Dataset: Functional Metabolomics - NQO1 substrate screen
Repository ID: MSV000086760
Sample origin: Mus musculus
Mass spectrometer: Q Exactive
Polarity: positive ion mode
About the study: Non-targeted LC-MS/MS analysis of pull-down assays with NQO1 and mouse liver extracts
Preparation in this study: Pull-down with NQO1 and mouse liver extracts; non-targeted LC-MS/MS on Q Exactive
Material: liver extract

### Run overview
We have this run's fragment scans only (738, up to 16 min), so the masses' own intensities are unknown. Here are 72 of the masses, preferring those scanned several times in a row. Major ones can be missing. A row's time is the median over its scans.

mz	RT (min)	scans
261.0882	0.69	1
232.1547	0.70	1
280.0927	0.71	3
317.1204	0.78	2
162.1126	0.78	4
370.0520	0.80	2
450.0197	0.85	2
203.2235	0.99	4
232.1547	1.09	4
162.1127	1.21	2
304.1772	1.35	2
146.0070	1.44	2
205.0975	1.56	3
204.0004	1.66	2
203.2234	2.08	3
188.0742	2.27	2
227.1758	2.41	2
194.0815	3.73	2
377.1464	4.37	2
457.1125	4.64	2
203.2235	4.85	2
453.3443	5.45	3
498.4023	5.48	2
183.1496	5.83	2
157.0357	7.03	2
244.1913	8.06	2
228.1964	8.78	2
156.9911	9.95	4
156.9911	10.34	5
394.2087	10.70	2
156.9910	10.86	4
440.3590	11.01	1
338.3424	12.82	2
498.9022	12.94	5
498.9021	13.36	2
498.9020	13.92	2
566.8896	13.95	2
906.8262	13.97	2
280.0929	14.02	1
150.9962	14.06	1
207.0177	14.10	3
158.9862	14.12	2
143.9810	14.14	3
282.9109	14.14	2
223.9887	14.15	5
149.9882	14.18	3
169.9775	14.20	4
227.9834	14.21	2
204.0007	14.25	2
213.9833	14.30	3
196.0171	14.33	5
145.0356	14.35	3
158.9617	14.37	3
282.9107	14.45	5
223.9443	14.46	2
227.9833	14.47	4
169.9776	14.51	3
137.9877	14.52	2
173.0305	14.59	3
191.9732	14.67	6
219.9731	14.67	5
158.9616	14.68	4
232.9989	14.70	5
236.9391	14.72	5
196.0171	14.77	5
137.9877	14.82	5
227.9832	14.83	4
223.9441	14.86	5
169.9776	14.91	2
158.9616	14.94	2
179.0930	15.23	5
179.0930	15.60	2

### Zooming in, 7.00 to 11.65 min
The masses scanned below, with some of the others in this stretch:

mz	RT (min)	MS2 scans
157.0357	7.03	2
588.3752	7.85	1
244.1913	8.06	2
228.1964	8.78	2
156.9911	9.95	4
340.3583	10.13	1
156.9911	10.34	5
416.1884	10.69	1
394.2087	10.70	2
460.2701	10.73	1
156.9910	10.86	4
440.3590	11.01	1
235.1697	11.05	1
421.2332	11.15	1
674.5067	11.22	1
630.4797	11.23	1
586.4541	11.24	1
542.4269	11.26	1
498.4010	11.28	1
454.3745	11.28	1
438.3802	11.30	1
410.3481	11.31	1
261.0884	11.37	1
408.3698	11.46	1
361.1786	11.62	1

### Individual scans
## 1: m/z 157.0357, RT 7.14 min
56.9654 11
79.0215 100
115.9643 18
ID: Ion formula C4H13O2S2+; adduct and structure open.
Peaks:
79.0215: C2H7OS+ loss of C2H6OS

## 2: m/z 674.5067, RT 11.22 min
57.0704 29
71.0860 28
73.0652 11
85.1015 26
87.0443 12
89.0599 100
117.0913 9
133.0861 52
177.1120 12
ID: [M+NH4]+ of C33H68O12; a weak lead is CCCCCCCCCCCOCCOCCOCCOCCOCCOCCOCCOCCOCCOCCOCCO or something close to it. Class: Organooxygen compounds.
Peaks:
57.0704: C4H9+
71.0860: C5H11+
73.0652: C4H9O+
85.1015: C6H13+
87.0443: C4H7O2+
89.0599: C4H9O2+
117.0913: C6H13O2+
133.0861: C6H13O3+
177.1120: C8H17O4+

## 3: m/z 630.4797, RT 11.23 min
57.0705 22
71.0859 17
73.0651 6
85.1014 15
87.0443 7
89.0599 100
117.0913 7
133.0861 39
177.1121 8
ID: [M+NH4]+ of C31H64O11; a weak lead is CCCCCCCCCCCOCCOCCOCCOCCOCCOCCOCCOCCOCCOCCO or something close to it. Class: Organooxygen compounds.
Peaks:
57.0705: C4H9+
71.0859: C5H11+
73.0651: C4H9O+
85.1014: C6H13+
87.0443: C4H7O2+
89.0599: C4H9O2+
117.0913: C6H13O2+
133.0861: C6H13O3+
177.1121: C8H17O4+

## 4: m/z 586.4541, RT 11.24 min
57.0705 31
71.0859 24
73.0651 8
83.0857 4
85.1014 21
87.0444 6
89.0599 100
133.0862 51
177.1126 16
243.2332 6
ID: [M+NH4]+ of C29H60O10; a weak lead is CCCCCCCCCCCOCCOCCOCCOCCOCCOCCOCCOCCOCCO or something close to it.
Peaks:
57.0705: C4H9+
71.0859: C5H11+
73.0651: C4H9O+
83.0857: C6H11+
85.1014: C6H13+
87.0444: C4H7O2+
89.0599: C4H9O2+
133.0862: C6H13O3+
177.1126: C8H17O4+
243.2332: C15H31O2+

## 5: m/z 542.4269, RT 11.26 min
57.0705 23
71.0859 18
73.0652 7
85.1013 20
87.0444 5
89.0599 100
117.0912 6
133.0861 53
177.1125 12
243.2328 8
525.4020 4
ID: [M+NH4]+ of C27H56O9; a weak lead is CCCCCCCCCCCOCCOCCOCCOCCOCCOCCOCCOCCO or something close to it. Class: Organooxygen compounds.
Peaks:
57.0705: C4H9+
71.0859: C5H11+
73.0652: C4H9O+
85.1013: C6H13+
87.0444: C4H7O2+
89.0599: C4H9O2+
117.0912: C6H13O2+
133.0861: C6H13O3+
177.1125: C8H17O4+
243.2328: C15H31O2+

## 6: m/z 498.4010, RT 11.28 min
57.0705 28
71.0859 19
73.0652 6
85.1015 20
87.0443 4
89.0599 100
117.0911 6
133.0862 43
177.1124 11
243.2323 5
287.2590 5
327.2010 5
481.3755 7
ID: [M+NH4]+ of C25H52O8; a weak lead is CCCCCCCCCCCOCCOCCOCCOCCOCCOCCOCCO or something close to it. Class: Organooxygen compounds.
Peaks:
57.0705: C4H9+
71.0859: C5H11+
73.0652: C4H9O+
85.1015: C6H13+
87.0443: C4H7O2+
89.0599: C4H9O2+
117.0911: C6H13O2+
133.0862: C6H13O3+
177.1124: C8H17O4+
243.2323: C15H31O2+
327.2010: C14H31O8+ loss of C11H25N
481.3755: C25H53O8+ loss of NH3

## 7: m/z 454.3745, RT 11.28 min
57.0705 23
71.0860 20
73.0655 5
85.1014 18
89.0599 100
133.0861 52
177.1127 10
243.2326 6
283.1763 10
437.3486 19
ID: [M+NH4]+ of C23H48O7; a weak lead is CCCCCCCCCCCOCCOCCOCCOCCOCCOCCO or something close to it. Class: Organooxygen compounds.
Peaks:
57.0705: C4H9+
71.0860: C5H11+
73.0655: C4H9O+
85.1014: C6H13+
89.0599: C4H9O2+
133.0861: C6H13O3+
177.1127: C8H17O4+
243.2326: C15H31O2+
283.1763: C12H27O7+ loss of C11H25N
437.3486: C23H49O7+ loss of NH3

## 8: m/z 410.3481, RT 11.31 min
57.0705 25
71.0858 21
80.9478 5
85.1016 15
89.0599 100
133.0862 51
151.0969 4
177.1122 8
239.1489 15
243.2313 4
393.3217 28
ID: [M+NH4]+ of C21H44O6; a weak lead is 2-[2-[2-[2-(2-undecoxyethoxy)ethoxy]ethoxy]ethoxy]ethanol, CCCCCCCCCCCOCCOCCOCCOCCOCCO or something close to it. Class: Organooxygen compounds.
Peaks:
57.0705: C4H9+
71.0858: C5H11+
85.1016: C6H13+
151.0969: C6H15O4+
239.1489: C10H23O6+ loss of C11H25N
393.3217: C21H45O6+ loss of NH3

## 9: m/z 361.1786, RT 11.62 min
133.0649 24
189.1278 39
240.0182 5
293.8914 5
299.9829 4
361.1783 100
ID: Ion formula probably C22H26NaO3+. This scan alone may not settle the call.
Peaks:
133.0649: C9H9O+
189.1278: C13H17O+ loss of C9H9NaO2
361.1783: C22H26NaO3+ precursor

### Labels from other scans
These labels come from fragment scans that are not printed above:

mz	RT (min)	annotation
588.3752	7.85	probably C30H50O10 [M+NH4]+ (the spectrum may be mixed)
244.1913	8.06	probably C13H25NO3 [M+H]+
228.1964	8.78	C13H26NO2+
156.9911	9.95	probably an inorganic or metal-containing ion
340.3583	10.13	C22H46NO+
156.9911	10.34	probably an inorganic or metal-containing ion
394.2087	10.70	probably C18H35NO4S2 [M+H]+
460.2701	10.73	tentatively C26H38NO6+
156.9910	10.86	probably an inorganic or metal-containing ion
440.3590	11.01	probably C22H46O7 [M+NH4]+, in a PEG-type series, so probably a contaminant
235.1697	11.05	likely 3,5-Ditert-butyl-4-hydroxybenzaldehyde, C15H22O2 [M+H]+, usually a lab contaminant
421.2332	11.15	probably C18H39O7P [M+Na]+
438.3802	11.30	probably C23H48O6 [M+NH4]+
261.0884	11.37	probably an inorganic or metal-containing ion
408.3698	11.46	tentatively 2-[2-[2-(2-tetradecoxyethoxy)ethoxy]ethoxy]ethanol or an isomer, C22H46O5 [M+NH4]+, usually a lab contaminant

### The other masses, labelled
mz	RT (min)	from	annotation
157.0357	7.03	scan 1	C4H13O2S2+
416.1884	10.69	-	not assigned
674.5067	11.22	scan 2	tentatively CCCCCCCCCCCOCCOCCOCCOCCOCCOCCOCCOCCOCCOCCOCCO or an isomer, C33H68O12 [M+NH4]+, usually a lab contaminant
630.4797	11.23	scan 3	tentatively CCCCCCCCCCCOCCOCCOCCOCCOCCOCCOCCOCCOCCOCCO or an isomer, C31H64O11 [M+NH4]+, usually a lab contaminant
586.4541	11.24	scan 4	tentatively CCCCCCCCCCCOCCOCCOCCOCCOCCOCCOCCOCCOCCO or an isomer, C29H60O10 [M+NH4]+, usually a lab contaminant
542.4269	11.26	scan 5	tentatively CCCCCCCCCCCOCCOCCOCCOCCOCCOCCOCCOCCO or an isomer, C27H56O9 [M+NH4]+, usually a lab contaminant
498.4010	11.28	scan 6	tentatively CCCCCCCCCCCOCCOCCOCCOCCOCCOCCOCCO or an isomer, C25H52O8 [M+NH4]+, usually a lab contaminant
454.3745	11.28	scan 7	tentatively CCCCCCCCCCCOCCOCCOCCOCCOCCOCCO or an isomer, C23H48O7 [M+NH4]+, usually a lab contaminant
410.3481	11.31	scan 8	tentatively 2-[2-[2-[2-(2-undecoxyethoxy)ethoxy]ethoxy]ethoxy]ethanol or an isomer, C21H44O6 [M+NH4]+, usually a lab contaminant
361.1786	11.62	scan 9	tentatively C22H26NaO3+